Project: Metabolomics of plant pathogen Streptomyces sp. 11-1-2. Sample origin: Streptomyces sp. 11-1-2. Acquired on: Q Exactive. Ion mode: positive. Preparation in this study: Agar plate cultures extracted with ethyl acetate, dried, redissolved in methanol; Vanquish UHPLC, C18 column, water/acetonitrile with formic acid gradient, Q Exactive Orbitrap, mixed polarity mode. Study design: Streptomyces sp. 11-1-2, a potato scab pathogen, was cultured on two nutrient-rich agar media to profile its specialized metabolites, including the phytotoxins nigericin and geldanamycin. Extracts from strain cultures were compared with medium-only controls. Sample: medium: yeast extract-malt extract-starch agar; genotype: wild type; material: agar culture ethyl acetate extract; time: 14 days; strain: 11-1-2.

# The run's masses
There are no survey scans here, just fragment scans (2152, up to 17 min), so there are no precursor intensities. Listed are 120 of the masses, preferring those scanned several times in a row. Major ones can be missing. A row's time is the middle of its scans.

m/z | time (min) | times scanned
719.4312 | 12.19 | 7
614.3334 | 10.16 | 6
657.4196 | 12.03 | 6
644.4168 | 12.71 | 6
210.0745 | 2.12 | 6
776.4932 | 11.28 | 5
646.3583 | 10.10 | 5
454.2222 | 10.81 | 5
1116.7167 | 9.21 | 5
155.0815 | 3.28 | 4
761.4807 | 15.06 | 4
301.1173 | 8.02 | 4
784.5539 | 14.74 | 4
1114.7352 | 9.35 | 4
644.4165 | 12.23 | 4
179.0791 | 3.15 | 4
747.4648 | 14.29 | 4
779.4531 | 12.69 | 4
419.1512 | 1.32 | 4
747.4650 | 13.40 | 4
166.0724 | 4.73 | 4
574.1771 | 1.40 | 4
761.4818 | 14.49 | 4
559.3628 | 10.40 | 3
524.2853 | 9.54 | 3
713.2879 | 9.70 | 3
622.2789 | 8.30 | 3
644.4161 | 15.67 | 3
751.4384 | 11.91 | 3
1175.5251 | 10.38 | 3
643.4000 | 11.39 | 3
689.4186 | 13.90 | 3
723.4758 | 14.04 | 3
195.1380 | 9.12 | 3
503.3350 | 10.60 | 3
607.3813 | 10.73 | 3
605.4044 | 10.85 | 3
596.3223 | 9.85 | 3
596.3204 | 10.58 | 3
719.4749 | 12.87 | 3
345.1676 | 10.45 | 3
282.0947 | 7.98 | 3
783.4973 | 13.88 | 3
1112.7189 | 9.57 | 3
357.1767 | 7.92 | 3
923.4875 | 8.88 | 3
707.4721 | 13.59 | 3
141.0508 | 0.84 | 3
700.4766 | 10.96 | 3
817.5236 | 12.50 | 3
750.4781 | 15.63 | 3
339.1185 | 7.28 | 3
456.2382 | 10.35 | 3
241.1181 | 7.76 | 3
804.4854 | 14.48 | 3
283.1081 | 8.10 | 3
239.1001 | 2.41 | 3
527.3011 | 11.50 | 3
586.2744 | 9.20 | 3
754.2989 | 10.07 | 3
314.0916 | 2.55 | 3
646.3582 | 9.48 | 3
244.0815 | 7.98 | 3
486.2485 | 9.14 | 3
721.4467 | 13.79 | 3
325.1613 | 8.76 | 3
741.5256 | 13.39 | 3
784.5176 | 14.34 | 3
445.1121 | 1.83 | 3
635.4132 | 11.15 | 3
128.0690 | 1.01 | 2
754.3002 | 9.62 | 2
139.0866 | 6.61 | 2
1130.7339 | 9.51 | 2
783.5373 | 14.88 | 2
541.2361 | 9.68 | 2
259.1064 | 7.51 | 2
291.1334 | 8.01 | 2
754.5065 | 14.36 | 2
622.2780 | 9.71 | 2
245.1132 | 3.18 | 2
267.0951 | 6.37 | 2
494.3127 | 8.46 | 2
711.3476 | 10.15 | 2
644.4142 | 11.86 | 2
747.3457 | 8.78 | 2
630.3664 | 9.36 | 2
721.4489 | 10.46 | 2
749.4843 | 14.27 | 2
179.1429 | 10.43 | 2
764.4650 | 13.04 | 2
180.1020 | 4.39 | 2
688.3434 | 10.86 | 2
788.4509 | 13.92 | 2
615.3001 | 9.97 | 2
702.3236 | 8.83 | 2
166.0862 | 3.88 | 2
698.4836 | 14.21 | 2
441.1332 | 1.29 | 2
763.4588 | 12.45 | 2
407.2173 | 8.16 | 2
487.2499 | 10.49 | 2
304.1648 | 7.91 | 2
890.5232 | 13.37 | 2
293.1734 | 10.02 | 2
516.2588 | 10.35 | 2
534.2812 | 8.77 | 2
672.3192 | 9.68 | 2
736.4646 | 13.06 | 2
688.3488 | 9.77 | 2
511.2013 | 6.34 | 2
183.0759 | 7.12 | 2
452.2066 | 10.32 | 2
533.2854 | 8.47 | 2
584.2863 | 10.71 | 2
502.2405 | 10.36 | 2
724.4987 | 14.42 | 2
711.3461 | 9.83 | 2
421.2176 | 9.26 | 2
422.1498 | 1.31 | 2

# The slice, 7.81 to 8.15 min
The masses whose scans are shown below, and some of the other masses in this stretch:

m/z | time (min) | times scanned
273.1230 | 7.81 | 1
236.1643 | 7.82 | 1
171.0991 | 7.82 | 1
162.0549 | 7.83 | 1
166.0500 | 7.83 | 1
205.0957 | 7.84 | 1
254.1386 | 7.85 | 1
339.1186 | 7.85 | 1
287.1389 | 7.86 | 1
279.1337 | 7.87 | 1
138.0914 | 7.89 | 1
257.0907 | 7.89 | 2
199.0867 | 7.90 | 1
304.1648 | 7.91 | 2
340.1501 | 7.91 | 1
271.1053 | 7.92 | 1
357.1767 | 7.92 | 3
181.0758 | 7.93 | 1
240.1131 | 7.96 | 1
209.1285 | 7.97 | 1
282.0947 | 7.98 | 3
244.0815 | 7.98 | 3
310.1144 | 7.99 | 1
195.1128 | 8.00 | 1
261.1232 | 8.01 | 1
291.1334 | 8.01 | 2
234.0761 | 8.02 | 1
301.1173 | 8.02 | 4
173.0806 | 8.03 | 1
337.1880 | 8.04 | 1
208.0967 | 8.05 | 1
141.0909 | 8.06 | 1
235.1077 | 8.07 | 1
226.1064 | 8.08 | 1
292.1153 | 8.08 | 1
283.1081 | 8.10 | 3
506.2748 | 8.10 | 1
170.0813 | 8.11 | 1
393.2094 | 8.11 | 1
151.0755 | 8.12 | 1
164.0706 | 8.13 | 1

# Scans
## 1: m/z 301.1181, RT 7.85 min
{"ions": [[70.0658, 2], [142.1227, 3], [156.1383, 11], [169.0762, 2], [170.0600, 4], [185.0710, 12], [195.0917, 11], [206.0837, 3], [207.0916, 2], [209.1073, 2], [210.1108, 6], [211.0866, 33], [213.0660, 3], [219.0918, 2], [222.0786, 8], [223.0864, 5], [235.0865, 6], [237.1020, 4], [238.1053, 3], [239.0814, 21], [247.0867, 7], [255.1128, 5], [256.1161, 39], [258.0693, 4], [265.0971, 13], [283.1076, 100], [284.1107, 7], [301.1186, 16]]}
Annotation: [M+H]+ of C16H16N2O4; best candidate, uncertain: 3,4,5-trihydroxy-1-(9H-pyrido[3,4-b]indol-1-yl)pentan-1-one, O=C(CC(O)C(O)CO)c1nccc2c1[nH]c1ccccc12.
Ranked candidates for C16H16N2O4 [M+H]+: 3,4,5-trihydroxy-1-(9H-pyrido[3,4-b]indol-1-yl)pentan-1-one, O=C(CC(O)C(O)CO)c1nccc2c1[nH]c1ccccc12 60%; 3,4,5-trihydroxy-2-(9H-pyrido[3,4-b]indol-1-yl)pentanal, O=CC(c1nccc2c1[nH]c1ccccc12)C(O)C(O)CO 3%; not listed 37%
Peaks: 301.1186 C16H17N2O4+ precursor; 283.1076 C16H15N2O3+ (H2O lost); 265.0971 C16H13N2O2+ (2 H2O lost); 255.1128 C15H15N2O2+ (CH2O2 lost); 247.0867 C16H11N2O+ (3 H2O lost); 239.0814 C14H11N2O2+ (C2H6O2 lost); 237.1020 C15H13N2O+ (CH2O2 + H2O lost); 235.0865 C15H11N2O+; 223.0864 C14H11N2O+ (C2H6O3 lost); 211.0866 C13H11N2O+ (C3H6O3 lost); 195.0917 C13H11N2+; 185.0710 C11H9N2O+

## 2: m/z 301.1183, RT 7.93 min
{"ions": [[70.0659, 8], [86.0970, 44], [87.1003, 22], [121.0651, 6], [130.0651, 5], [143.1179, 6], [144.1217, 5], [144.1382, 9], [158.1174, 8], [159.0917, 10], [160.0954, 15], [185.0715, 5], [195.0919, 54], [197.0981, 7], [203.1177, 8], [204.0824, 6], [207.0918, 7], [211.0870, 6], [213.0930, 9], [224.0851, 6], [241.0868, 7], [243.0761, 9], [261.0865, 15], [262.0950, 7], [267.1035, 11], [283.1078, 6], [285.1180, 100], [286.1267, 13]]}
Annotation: Ion formula C16H17N2O4+; adduct and structure open. This scan alone may not settle the call. Much of the strong signal is not assigned to this ion.

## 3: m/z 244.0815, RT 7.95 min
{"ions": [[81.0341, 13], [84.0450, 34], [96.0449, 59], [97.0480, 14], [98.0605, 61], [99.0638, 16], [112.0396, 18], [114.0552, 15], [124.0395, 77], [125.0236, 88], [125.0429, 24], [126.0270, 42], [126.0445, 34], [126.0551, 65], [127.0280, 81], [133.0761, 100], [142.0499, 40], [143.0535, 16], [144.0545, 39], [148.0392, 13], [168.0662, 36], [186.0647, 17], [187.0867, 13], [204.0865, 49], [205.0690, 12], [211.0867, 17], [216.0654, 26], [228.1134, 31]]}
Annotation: Tentative composition C10H14NO6+.
Peaks: 168.0662 C8H10NO3+ (C2H4O3 lost); 148.0392 C8H6NO2+; 142.0499 C6H8NO3+; 126.0551 C6H8NO2+; 125.0236 C6H5O3+; 124.0395 C6H6NO2+; 114.0552 C5H8NO2+; 112.0396 C5H6NO2+; 98.0605 C5H8NO+; 96.0449 C5H6NO+; 84.0450 C4H6NO+; 81.0341 C5H5O+

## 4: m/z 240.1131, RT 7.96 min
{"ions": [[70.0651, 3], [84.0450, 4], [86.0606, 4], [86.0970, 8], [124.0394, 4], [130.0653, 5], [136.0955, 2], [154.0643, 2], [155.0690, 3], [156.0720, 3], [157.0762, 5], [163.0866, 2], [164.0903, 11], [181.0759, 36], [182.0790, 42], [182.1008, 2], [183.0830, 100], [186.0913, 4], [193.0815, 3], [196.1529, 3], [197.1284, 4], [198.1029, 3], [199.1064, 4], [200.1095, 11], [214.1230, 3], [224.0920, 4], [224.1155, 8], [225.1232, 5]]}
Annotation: Tentative composition C14H14N3O+. This ion alone may not settle the call. Much of the strong signal is not assigned to this ion.

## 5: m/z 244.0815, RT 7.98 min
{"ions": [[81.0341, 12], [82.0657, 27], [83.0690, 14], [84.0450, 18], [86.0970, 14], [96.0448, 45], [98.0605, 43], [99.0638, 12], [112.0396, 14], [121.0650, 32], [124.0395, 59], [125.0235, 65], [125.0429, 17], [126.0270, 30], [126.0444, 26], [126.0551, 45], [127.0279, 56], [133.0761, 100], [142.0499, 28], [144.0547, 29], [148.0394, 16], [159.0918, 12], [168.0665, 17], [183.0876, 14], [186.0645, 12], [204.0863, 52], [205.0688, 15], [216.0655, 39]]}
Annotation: Tentative composition C10H14NO6+.
Peaks: 168.0665 C8H10NO3+ (C2H4O3 lost); 148.0394 C8H6NO2+; 142.0499 C6H8NO3+; 126.0551 C6H8NO2+; 125.0235 C6H5O3+; 124.0395 C6H6NO2+; 121.0650 C8H9O+; 112.0396 C5H6NO2+; 98.0605 C5H8NO+; 96.0448 C5H6NO+; 84.0450 C4H6NO+; 82.0657 C5H8N+; 81.0341 C5H5O+

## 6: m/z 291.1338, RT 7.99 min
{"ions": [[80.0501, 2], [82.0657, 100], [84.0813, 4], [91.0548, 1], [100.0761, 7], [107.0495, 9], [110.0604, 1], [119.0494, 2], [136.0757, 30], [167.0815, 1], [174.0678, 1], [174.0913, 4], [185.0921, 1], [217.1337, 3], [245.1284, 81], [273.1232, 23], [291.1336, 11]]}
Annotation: C15H19N2O4+; most likely C15H18N2O4 as [M+H]+. No structure assigned. Likely class: Carboxylic acids and derivatives.
Peaks: 291.1336 C15H19N2O4+ precursor; 273.1232 C15H17N2O3+ (H2O lost); 245.1284 C14H17N2O2+ (CH2O2 lost); 136.0757 C8H10NO+; 107.0495 C7H7O+; 100.0761 C5H10NO+; 84.0813 C5H10N+; 82.0657 C5H8N+

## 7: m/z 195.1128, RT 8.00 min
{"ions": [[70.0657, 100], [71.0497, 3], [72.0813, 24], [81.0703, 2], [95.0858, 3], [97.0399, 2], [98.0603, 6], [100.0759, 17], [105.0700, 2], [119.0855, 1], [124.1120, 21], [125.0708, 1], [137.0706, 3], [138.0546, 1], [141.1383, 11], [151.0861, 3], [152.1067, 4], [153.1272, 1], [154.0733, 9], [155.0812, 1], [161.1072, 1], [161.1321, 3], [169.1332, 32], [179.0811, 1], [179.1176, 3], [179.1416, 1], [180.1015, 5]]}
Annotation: Ion formula C10H15N2O2+; adduct and structure open.
Ranked candidates for C10H14N2O2 [M+H]+: O=C1C2CCCN2C(=O)C2CCCN12 38%; C=CCC1NC(=O)C2CCCN2C1=O 16%; 3,6-bis(prop-2-enyl)piperazine-2,5-dione, C=CCC1NC(=O)C(CC=C)NC1=O 15%; O=C1NC2(CCC2)C(=O)N2CCCC12 3%; not listed 28%
Peaks: 152.1067 C9H14NO+ (HNCO lost); 124.1120 C8H14N+ (C2HNO2 lost); 100.0759 C5H10NO+ (C5H5NO lost); 98.0603 C5H8NO+ (C5H7NO lost); 72.0813 C4H10N+; 70.0657 C4H8N+

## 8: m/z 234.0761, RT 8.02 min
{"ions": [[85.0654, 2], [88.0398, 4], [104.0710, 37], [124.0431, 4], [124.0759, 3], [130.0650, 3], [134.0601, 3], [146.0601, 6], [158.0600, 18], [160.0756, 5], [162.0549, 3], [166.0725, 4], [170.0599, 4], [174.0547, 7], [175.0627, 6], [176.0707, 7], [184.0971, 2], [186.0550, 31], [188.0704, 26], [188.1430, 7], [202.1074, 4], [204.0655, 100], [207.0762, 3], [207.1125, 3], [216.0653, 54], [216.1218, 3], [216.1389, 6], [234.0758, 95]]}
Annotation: Ion formula C12H12NO4+; adduct and structure open.
Peaks: 234.0758 C12H12NO4+ precursor; 216.0653 C12H10NO3+ (H2O lost); 204.0655 C11H10NO3+ (CH2O lost); 188.0704 C11H10NO2+ (CH2O2 lost); 186.0550 C11H8NO2+ (CH4O2 lost); 176.0707 C10H10NO2+ (C2H2O2 lost); 174.0547 C10H8NO2+ (C2H4O2 lost); 170.0599 C11H8NO+ (CH2O2 + H2O lost); 160.0756 C10H10NO+ (C2H2O3 lost); 158.0600 C10H8NO+ (C2H4O3 lost); 146.0601 C9H8NO+ (C3H4O3 lost)

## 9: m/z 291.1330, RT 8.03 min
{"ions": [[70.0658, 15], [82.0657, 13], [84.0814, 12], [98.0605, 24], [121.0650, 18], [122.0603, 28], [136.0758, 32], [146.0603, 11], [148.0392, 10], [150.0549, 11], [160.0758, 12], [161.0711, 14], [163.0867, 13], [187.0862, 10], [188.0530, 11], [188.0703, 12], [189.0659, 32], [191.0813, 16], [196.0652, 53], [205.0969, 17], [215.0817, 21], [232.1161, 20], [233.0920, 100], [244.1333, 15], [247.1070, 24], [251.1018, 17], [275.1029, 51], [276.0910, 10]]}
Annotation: C15H19N2O4+; most likely C15H18N2O4 as [M+H]+. No structure assigned. This scan alone may not settle the call.
Peaks: 275.1029 C14H15N2O4+ (CH4 lost); 233.0920 C12H13N2O3+ (C3H6O lost); 215.0817 C12H11N2O2+ (C3H8O2 lost); 205.0969 C11H13N2O2+ (C4H6O2 lost); 191.0813 C10H11N2O2+; 189.0659 C10H9N2O2+; 188.0703 C11H10NO2+; 187.0862 C11H11N2O+; 163.0867 C9H11N2O+; 161.0711 C9H9N2O+; 160.0758 C10H10NO+; 150.0549 C8H8NO2+; 148.0392 C8H6NO2+; 146.0603 C9H8NO+; 136.0758 C8H10NO+; 122.0603 C7H8NO+; 121.0650 C8H9O+; 98.0605 C5H8NO+; 84.0814 C5H10N+; 82.0657 C5H8N+; 70.0658 C4H8N+

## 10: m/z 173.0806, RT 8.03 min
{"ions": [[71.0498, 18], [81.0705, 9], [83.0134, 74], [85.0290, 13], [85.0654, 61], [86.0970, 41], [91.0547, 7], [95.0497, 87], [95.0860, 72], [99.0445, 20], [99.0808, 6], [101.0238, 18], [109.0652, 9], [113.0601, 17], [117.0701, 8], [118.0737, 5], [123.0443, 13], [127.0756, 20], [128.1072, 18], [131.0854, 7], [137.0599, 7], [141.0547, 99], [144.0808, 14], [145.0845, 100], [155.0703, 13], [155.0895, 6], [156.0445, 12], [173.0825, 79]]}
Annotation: Neutral losses: H2O to 155.0703, CH4O to 141.0547, CH2O2 to 127.0756, C2H4O2 to 113.0601. Fragments with one fitting formula: 155.0703 C8H11O3+, 141.0547 C7H9O3+, 127.0756 C7H11O2+, 113.0601 C6H9O2+, 109.0652 C7H9O+, 101.0238 C4H5O3+, 99.0808 C6H11O+, 99.0445 C5H7O2+, 95.0860 C7H11+, 95.0497 C6H7O+, 85.0654 C5H9O+, 83.0134 C4H3O2+, 81.0705 C6H9+. No confident formula. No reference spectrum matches.

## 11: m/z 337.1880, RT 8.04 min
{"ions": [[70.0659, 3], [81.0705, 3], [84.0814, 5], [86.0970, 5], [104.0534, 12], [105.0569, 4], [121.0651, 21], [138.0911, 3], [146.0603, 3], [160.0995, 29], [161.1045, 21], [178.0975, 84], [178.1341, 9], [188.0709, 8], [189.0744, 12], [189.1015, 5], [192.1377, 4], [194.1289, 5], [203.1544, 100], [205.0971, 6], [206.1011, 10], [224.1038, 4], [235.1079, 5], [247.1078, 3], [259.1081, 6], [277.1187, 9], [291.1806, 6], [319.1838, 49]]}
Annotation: Fragments with one fitting formula: 121.0651 C8H9O+, 84.0814 C5H10N+. No confident formula. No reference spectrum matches.

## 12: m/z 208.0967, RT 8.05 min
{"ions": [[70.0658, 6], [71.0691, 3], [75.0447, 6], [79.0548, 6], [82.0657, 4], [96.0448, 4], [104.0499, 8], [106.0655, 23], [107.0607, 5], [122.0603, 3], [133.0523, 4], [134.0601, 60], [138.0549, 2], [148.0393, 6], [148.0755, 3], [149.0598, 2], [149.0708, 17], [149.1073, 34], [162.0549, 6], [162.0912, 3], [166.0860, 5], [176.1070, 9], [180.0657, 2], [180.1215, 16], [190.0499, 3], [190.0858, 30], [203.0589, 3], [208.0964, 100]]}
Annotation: Ion formula C11H14NO3+; adduct and structure open.
Peaks: 208.0964 C11H14NO3+ precursor; 190.0858 C11H12NO2+ (H2O lost); 180.0657 C9H10NO3+ (C2H4 lost); 166.0860 C9H12NO2+ (C2H2O lost); 162.0912 C10H12NO+ (CH2O2 lost); 162.0549 C9H8NO2+ (C2H6O lost); 149.0598 C9H9O2+ (C2H5NO lost); 148.0755 C9H10NO+ (C2H4O2 lost); 148.0393 C8H6NO2+ (C3H8O lost); 138.0549 C7H8NO2+ (C4H6O lost); 134.0601 C8H8NO+ (C3H6O2 lost); 122.0603 C7H8NO+ (C4H6O2 lost); 106.0655 C7H8N+; 104.0499 C7H6N+; 96.0448 C5H6NO+; 82.0657 C5H8N+; 79.0548 C6H7+; 75.0447 C3H7O2+; 70.0658 C4H8N+

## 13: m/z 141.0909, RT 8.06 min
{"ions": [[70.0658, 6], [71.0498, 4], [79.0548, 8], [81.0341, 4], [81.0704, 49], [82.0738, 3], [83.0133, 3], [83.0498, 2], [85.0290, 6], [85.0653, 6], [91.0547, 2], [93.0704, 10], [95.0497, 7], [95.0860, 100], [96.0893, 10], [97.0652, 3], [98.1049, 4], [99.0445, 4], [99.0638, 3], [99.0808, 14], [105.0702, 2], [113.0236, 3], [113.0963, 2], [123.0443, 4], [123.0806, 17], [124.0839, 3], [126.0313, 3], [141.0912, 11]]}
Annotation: Ion formula C8H13O2+; adduct and structure open.
Ranked candidates: 3-(oxan-2-yl)propanoic acid, O=C(O)CCC1CCCCO1 as [M+H-H2O]+ 14%; Dimedone, CC1(C)CC(=O)CC(=O)C1 as [M+H]+ 10%; 5-(1-hydroxy-2-methylpropyl)oxolan-2-one, CC(C)C(O)C1CCC(=O)O1 as [M+H-H2O]+ 6%; not listed 70%
Peaks: 141.0912 C8H13O2+ precursor; 123.0806 C8H11O+ (H2O lost); 99.0808 C6H11O+ (C2H2O lost); 99.0445 C5H7O2+ (C3H6 lost); 95.0860 C7H11+ (CH2O2 lost); 95.0497 C6H7O+ (C2H6O lost); 93.0704 C7H9+ (CH4O2 lost); 85.0653 C5H9O+ (C3H4O lost); 85.0290 C4H5O2+ (C4H8 lost); 81.0704 C6H9+ (C2H4O2 lost); 79.0548 C6H7+ (C2H6O2 lost)

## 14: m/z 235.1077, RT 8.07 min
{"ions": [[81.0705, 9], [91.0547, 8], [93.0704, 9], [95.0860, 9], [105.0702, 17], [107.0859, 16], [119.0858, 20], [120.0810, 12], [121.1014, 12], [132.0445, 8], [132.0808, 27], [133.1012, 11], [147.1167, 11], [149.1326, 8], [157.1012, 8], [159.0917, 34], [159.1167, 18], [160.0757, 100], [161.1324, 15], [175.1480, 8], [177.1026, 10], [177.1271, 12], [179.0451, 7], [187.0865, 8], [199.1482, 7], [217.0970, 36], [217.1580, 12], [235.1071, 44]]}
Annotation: C12H15N2O3+; most likely C12H14N2O3 as [M+H]+. No structure assigned.
Ranked candidates for C12H14N2O3 [M+H]+: O=C(CO)NCCc1c[nH]c2ccc(O)cc12 (in silico) 21%; not listed 79%
Peaks: 235.1071 C12H15N2O3+ precursor; 217.0970 C12H13N2O2+ (H2O lost); 187.0865 C11H11N2O+ (CH4O2 lost); 179.0451 C8H7N2O3+ (C4H8 lost); 177.1026 C10H13N2O+ (C2H2O2 lost); 160.0757 C10H10NO+ (C2H5NO2 lost); 159.0917 C10H11N2+ (C2H4O3 lost); 147.1167 C11H15+ (CN2O3 lost); 133.1012 C10H13+; 132.0808 C9H10N+; 132.0445 C8H6NO+; 121.1014 C9H13+; 120.0810 C8H10N+; 119.0858 C9H11+; 107.0859 C8H11+; 105.0702 C8H9+; 95.0860 C7H11+; 93.0704 C7H9+; 91.0547 C7H7+; 81.0705 C6H9+

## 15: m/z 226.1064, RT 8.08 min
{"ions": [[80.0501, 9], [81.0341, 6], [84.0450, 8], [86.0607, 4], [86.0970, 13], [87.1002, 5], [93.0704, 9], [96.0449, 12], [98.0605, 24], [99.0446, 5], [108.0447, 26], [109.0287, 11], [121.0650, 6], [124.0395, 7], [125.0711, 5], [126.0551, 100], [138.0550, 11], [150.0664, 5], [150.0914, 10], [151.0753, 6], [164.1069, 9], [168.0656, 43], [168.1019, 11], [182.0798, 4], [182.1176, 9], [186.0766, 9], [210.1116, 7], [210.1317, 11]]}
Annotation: Fragments with one fitting formula: 168.0656 C8H10NO3+, 164.1069 C10H14NO+, 150.0914 C9H12NO+, 138.0550 C7H8NO2+, 126.0551 C6H8NO2+, 124.0395 C6H6NO2+, 121.0650 C8H9O+, 109.0287 C6H5O2+, 108.0447 C6H6NO+, 98.0605 C5H8NO+, 96.0449 C5H6NO+, 93.0704 C7H9+, 86.0970 C5H12N+, 84.0450 C4H6NO+, 81.0341 C5H5O+. No confident formula. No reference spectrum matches.

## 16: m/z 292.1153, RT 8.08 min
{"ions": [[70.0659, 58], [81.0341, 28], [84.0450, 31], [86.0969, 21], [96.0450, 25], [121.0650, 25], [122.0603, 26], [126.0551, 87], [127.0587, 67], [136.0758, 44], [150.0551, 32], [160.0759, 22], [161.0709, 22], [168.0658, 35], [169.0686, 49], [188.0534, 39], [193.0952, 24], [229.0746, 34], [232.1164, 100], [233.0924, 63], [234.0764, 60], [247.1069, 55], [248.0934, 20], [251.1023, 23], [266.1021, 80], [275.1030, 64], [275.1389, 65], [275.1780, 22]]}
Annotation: Fragments with one fitting formula: 168.0658 C8H10NO3+, 161.0709 C9H9N2O+, 136.0758 C8H10NO+, 126.0551 C6H8NO2+, 122.0603 C7H8NO+, 121.0650 C8H9O+, 96.0450 C5H6NO+, 86.0969 C5H12N+, 84.0450 C4H6NO+. No confident formula. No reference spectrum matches.

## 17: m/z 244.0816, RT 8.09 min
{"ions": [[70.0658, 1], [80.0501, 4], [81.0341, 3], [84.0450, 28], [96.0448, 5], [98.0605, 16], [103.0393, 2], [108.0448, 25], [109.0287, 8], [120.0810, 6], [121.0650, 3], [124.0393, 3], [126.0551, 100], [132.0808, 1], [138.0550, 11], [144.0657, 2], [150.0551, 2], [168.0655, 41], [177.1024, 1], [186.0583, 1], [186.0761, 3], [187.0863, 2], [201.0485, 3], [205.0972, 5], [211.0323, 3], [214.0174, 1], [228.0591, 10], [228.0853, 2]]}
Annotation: Ion formula C10H14NO6+; adduct and structure open.
Ranked candidates for C10H17NO8 [M+H-2H2O]+: CC(=O)NC1C(O)OC(COC(=O)CO)C(O)C1O 16%; CC(=O)N(C(=O)CO)C1C(O)OC(CO)C(O)C1O (in silico) 7%; not listed 77%
Peaks: 168.0655 C8H10NO3+ (C2H4O3 lost); 138.0550 C7H8NO2+; 126.0551 C6H8NO2+; 120.0810 C8H10N+; 109.0287 C6H5O2+; 108.0448 C6H6NO+; 98.0605 C5H8NO+; 96.0448 C5H6NO+; 84.0450 C4H6NO+; 80.0501 C5H6N+

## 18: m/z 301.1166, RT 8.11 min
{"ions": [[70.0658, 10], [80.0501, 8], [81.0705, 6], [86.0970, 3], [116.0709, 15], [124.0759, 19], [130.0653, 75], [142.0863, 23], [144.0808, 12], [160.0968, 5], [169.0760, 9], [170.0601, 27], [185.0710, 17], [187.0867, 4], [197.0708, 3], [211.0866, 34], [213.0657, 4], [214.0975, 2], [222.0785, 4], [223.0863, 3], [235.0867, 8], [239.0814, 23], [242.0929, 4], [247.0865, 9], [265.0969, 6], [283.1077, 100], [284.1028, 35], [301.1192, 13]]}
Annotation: Likely metal adduct ion.

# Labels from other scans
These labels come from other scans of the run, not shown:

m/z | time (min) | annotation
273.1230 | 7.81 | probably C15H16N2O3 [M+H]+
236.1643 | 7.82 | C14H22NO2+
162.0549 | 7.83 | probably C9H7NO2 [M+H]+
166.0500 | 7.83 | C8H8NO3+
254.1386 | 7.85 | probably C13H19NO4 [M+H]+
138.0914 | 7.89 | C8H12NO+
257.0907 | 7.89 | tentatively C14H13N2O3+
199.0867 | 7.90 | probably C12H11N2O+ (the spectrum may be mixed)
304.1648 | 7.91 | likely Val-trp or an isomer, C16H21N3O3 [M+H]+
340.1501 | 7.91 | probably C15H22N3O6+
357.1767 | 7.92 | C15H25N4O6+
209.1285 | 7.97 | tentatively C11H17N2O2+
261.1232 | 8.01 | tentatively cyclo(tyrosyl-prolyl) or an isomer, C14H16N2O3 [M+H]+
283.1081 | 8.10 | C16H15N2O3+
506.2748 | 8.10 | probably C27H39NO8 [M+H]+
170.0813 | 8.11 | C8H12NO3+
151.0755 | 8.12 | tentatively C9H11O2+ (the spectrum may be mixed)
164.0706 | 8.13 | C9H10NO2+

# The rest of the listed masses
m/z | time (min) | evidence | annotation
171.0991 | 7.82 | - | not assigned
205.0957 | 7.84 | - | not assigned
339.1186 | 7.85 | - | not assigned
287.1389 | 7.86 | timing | probably [M+H-NH3]+ of the molecule that gives 304.1648 (likely Val-trp or an isomer)
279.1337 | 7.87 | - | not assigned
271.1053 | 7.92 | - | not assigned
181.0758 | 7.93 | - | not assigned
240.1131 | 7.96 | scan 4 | tentatively C14H14N3O+ (the spectrum may be mixed)
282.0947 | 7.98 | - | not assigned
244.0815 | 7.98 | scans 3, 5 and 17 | tentatively C10H14NO6+
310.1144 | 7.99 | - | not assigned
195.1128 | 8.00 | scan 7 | C10H15N2O2+
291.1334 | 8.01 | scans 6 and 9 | probably C15H18N2O4 [M+H]+
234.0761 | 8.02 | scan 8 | C12H12NO4+
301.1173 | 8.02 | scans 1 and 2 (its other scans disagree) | tentatively 3,4,5-trihydroxy-1-(9H-pyrido[3,4-b]indol-1-yl)pentan-1-one, C16H16N2O4 [M+H]+
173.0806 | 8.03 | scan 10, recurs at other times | not assigned (perhaps background, or a peak's tail)
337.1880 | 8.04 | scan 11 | not assigned
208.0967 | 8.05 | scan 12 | C11H14NO3+
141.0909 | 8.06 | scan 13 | C8H13O2+
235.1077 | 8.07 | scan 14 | probably C12H14N2O3 [M+H]+
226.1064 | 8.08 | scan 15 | not assigned
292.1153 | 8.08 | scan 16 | not assigned
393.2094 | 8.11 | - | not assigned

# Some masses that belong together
- At 7.91 min, 2 masses probably come from one molecule, likely Val-trp or an isomer (C16H21N3O3): 304.1648 [M+H]+ and 287.1389 [M+H-NH3]+.